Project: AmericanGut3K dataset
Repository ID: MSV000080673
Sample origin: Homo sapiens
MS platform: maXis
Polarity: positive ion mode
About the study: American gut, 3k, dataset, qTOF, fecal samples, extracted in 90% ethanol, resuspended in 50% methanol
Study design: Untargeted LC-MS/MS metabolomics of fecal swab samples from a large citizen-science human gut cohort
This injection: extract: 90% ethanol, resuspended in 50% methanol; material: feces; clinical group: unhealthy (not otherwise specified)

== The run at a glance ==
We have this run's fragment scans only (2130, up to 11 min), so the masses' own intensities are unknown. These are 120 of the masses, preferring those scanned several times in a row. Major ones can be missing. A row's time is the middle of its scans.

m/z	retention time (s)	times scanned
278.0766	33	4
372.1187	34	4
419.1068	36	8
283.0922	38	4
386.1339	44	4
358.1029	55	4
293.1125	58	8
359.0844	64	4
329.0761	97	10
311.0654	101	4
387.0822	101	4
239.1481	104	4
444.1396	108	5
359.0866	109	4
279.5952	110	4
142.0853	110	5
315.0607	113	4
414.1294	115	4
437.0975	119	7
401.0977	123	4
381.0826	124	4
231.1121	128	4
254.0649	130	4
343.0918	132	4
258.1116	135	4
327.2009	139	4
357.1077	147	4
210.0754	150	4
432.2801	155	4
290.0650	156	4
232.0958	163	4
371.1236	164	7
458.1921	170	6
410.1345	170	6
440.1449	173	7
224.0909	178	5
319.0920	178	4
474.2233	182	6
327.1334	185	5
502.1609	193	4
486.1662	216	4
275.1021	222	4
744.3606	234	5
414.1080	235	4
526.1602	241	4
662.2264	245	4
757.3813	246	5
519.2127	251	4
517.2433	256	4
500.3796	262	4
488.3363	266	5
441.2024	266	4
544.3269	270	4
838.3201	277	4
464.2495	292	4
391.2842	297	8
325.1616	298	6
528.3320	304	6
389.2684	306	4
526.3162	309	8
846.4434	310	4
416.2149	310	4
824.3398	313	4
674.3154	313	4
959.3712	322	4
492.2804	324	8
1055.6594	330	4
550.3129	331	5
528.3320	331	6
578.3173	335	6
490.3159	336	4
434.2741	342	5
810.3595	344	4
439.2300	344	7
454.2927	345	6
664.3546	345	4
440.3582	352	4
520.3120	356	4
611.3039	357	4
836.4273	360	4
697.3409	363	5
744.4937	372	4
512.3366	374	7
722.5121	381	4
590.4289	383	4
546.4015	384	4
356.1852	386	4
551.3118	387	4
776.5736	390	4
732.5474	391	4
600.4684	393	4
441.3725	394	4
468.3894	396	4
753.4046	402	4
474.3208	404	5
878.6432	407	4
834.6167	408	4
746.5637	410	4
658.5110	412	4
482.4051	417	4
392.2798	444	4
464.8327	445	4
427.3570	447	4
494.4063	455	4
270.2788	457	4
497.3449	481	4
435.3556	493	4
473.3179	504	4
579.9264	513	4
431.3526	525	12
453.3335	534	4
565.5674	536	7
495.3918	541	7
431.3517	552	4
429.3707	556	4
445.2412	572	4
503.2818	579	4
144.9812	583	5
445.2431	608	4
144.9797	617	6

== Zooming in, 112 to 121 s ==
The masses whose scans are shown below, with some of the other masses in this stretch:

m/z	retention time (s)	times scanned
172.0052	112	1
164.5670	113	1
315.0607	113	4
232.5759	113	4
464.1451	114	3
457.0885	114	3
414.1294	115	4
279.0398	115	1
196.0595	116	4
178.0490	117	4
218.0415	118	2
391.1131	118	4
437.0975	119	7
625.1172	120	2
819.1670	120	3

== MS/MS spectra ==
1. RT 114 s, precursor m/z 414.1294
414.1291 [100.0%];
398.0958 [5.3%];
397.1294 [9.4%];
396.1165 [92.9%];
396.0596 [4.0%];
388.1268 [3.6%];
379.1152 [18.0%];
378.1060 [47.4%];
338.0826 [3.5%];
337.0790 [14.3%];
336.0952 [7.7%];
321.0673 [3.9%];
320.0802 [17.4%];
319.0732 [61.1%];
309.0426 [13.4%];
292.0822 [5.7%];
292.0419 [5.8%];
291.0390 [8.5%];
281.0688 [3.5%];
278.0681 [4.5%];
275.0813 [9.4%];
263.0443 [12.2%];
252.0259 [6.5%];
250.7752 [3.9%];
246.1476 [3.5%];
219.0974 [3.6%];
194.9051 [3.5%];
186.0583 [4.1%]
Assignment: Mass differences fit H2O to 396.1165, 2 H2O to 378.1060. Formula candidates: C18H19F3N3O5+ 0.12.

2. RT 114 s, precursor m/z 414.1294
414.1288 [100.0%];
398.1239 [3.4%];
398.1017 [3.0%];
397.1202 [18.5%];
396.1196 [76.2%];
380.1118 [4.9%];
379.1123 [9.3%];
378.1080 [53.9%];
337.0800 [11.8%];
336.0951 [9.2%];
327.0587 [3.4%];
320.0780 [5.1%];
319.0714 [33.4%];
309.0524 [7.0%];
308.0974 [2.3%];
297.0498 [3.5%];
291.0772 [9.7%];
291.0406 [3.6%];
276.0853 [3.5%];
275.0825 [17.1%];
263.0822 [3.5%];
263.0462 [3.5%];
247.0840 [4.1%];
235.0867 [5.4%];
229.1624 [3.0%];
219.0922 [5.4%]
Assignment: Mass differences fit H2O to 396.1196, 2 H2O to 378.1080. Formula candidates: C20H20N3O7+ 0.73; C16H26NNaO8P+ 0.26. The first would be C20H19N3O7 as [M+H]+. If C20H20N3O7+: fragments: 396.1196 C20H18N3O6+, 378.1080 C20H16N3O5+, 337.0800 C18H13N2O5+, 327.0587 C16H11N2O6+, 319.0714 C18H11N2O4+, 297.0498 C15H9N2O5+, 291.0772 C17H11N2O3+, 275.0825 C17H11N2O2+, 263.0822 C16H11N2O2+, 235.0867 C15H11N2O+, 219.0922 C15H11N2+.

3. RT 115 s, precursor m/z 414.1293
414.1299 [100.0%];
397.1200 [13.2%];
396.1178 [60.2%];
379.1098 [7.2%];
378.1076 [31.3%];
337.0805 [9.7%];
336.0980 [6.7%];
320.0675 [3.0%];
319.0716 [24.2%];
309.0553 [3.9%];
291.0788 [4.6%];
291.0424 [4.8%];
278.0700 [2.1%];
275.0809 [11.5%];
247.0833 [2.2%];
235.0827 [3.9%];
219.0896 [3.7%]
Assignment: Mass differences fit H2O to 396.1178, 2 H2O to 378.1076. Formula candidates: C18H22F2N3O4S+ 0.83; C18H25NO8P+ 0.16. The first would be C18H21F2N3O4S as [M+H]+. If C18H22F2N3O4S+: assigned ions: 396.1178 C18H20F2N3O3S+, 378.1076 C18H18F2N3O2S+, 337.0805 C16H15F2N2O2S+, 336.0980 C16H16F2N3OS+, 319.0716 C16H13F2N2OS+, 291.0424 C13H11N2O4S+, 275.0809 C14H12FN2O3+.

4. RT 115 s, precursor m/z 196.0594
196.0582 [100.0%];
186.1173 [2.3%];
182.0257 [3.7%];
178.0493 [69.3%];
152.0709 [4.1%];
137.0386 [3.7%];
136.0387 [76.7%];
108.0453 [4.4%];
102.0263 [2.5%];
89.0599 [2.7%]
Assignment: Putatively N-Acetyl Mesalazine (C9H9NO4, [M+H]+): CC(=O)Nc1ccc(O)c(C(=O)O)c1.
Peak assignments: 196.0582 = C9H10NO4+ precursor; 178.0493 = C9H8NO3+ (H2O lost); 152.0709 = C8H10NO2+ (CO2 lost); 136.0387 = C7H6NO2+ (C2H4O2 lost)

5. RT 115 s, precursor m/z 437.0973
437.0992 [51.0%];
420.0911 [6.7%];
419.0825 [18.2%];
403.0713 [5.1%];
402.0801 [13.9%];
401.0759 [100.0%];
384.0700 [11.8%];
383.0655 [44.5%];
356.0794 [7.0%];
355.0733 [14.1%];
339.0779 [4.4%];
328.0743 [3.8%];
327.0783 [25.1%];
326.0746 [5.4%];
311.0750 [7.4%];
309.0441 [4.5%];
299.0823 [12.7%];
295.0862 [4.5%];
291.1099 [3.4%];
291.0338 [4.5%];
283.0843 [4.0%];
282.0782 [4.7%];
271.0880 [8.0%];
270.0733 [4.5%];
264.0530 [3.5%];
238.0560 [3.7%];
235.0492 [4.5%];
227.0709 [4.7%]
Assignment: Likely formula C22H16N2O8 ([M+H]+, ion C22H17N2O8+).
Peak assignments: 437.0992 = C22H17N2O8+ precursor; 401.0759 = C22H13N2O6+ (2 H2O lost); 339.0779 = C21H11N2O3+; 299.0823 = C19H11N2O2+; 295.0862 = C20H11N2O+; 227.0709 = C14H11O3+

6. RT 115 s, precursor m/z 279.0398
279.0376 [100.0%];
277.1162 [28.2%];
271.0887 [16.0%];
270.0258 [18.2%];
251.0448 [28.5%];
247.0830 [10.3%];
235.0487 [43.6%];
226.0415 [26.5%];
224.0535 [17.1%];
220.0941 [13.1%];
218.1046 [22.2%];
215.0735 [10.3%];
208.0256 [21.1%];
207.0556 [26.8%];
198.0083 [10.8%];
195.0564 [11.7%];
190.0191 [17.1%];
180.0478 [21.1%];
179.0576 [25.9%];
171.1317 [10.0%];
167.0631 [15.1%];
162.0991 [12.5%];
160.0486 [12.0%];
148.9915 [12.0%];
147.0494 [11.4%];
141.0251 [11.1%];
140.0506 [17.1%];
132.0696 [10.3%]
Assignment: Mass differences fit CO to 251.0448, CO2 to 235.0487.

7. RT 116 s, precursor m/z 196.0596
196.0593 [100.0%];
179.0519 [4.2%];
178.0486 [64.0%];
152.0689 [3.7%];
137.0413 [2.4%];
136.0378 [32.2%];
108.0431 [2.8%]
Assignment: C9H9NO4, seen as [M+H]+. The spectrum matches N-Acetyl Mesalazine, CC(=O)Nc1ccc(O)c(C(=O)O)c1 (MSI level 2).
Peak assignments: 196.0593 = C9H10NO4+ precursor; 178.0486 = C9H8NO3+ (H2O lost)

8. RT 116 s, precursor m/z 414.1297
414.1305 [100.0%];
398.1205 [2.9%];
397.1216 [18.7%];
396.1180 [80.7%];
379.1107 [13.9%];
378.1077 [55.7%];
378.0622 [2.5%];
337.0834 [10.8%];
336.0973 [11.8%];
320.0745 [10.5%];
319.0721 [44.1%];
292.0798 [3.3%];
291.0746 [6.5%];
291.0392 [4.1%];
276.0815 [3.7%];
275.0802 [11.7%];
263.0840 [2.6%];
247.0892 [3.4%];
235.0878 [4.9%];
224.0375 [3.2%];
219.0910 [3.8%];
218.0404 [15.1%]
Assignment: Mass differences fit H2O to 396.1180, 2 H2O to 378.1077.

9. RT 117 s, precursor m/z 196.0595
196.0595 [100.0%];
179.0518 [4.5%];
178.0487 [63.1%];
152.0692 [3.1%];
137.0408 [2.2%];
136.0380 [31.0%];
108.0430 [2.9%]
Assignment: Ion formula C9H10NO4+; adduct and structure open.
Peak assignments: 196.0595 = C9H10NO4+ precursor; 178.0487 = C9H8NO3+ (H2O lost); 136.0380 = C7H6NO2+ (C2H4O2 lost)

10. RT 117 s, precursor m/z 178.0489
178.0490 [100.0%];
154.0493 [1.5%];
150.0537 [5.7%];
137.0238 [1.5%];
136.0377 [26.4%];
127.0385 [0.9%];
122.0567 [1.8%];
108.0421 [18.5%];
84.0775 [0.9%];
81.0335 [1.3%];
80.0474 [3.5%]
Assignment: Appears at about the same time as scan 4, and together they fit one molecule, C9H9NO4, as [M+H]+ there and [M+H-H2O]+ here. That would make the ion C9H8NO3+.

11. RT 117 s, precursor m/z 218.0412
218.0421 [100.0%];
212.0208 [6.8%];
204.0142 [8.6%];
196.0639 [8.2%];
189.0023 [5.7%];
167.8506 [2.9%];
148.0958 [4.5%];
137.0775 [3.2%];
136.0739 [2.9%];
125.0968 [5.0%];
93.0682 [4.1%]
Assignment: Appears at about the same time as scan 4, and the two masses fit one molecule, C9H9NO4, as [M+H]+ there and [M+Na]+ here. That would make the ion C9H9NNaO4+.

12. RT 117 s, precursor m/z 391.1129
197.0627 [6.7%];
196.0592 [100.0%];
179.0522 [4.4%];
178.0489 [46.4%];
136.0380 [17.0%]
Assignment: Comes out with scan 4, and together they fit one molecule, C9H9NO4, as [M+H]+ there and [2M+H]+ here. That would make the ion C18H19N2O8+.
Peak assignments: 196.0592 = C9H10NO4+; 178.0489 = C9H8NO3+; 136.0380 = C7H6NO2+

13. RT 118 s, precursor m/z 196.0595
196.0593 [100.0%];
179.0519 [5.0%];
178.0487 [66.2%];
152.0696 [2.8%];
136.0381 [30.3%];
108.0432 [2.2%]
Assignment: Ion formula C9H10NO4+; adduct and structure open.
Peak assignments: 196.0593 = C9H10NO4+ precursor; 178.0487 = C9H8NO3+ (H2O lost); 152.0696 = C8H10NO2+ (CO2 lost); 136.0381 = C7H6NO2+ (C2H4O2 lost)

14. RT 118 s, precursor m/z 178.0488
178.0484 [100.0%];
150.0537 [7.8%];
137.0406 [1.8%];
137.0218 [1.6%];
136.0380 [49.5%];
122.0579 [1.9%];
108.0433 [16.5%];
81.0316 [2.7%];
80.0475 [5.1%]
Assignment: Comes out with scan 4, and together they fit one molecule, C9H9NO4, as [M+H]+ there and [M+H-H2O]+ here. [M+H-H2O]+ of C9H9NO4: N-Acetyl Mesalazine, CC(=O)Nc1ccc(O)c(C(=O)O)c1.
Ranked candidates for C9H9NO4 [M+H-H2O]+: 0.92 N-Acetyl Mesalazine, CC(=O)Nc1ccc(O)c(C(=O)O)c1; 0.08 something else
Peak assignments: 178.0484 = C9H8NO3+ precursor; 150.0537 = C8H8NO2+ (CO lost); 136.0380 = C7H6NO2+ (C2H2O lost); 108.0433 = C6H6NO+ (C3H2O2 lost)

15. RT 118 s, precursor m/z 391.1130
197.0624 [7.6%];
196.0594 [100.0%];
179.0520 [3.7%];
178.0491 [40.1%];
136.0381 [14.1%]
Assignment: Appears at about the same time as scan 4, and the two masses fit one molecule, C9H9NO4, as [M+H]+ there and [2M+H]+ here. The ion is then C18H19N2O8+.
Peak assignments: 196.0594 = C9H10NO4+; 178.0491 = C9H8NO3+; 136.0381 = C7H6NO2+

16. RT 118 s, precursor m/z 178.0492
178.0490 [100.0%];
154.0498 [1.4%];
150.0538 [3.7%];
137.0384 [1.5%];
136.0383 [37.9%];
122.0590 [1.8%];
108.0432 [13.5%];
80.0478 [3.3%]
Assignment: Elutes with scan 4, and the two masses fit one molecule, C9H9NO4, as [M+H]+ there and [M+H-H2O]+ here. [M+H-H2O]+ of C9H9NO4: N-Acetyl Mesalazine, CC(=O)Nc1ccc(O)c(C(=O)O)c1.
Ranked candidates for C9H9NO4 [M+H-H2O]+: 0.92 N-Acetyl Mesalazine, CC(=O)Nc1ccc(O)c(C(=O)O)c1; 0.08 something else
Peak assignments: 178.0490 = C9H8NO3+ precursor; 150.0538 = C8H8NO2+ (CO lost); 136.0383 = C7H6NO2+ (C2H2O lost); 122.0590 = C7H8NO+ (C2O2 lost); 108.0432 = C6H6NO+ (C3H2O2 lost)

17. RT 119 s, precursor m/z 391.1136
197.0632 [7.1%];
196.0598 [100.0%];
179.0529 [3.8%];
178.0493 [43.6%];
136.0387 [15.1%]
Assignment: Comes out with scan 4, and together they fit one molecule, C9H9NO4, as [M+H]+ there and [2M+H]+ here. That would make the ion C18H19N2O8+.
Peak assignments: 196.0598 = C9H10NO4+; 178.0493 = C9H8NO3+; 136.0387 = C7H6NO2+

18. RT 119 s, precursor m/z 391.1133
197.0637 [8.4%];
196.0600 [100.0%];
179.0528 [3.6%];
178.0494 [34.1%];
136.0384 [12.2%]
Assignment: Appears at about the same time as scan 4, and together they fit one molecule, C9H9NO4, as [M+H]+ there and [2M+H]+ here. That would make the ion C18H19N2O8+.
Peak assignments: 196.0600 = C9H10NO4+; 178.0494 = C9H8NO3+; 136.0384 = C7H6NO2+

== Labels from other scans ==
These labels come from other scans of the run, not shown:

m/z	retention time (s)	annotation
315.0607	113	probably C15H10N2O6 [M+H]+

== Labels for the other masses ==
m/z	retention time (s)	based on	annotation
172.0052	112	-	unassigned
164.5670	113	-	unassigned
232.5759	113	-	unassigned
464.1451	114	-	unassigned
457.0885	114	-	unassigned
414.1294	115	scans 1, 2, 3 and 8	unassigned
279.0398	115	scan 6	unassigned
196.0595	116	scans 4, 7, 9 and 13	putatively N-Acetyl Mesalazine, C9H9NO4 [M+H]+
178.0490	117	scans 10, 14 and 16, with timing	probably [M+H-H2O]+ of the molecule that gives 196.0595 (putatively N-Acetyl Mesalazine)
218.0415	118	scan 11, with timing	probably [M+Na]+ of the molecule that gives 196.0595 (putatively N-Acetyl Mesalazine)
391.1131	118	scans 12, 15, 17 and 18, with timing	probably [2M+H]+ of the molecule that gives 196.0595 (putatively N-Acetyl Mesalazine)
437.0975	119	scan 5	probably C22H16N2O8 [M+H]+
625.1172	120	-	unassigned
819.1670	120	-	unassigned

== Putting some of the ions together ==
- At 116 s, 4 masses probably come from one molecule, putatively N-Acetyl Mesalazine (C9H9NO4): 196.0595 [M+H]+, 218.0415 [M+Na]+, 178.0490 [M+H-H2O]+ and 391.1131 [2M+H]+.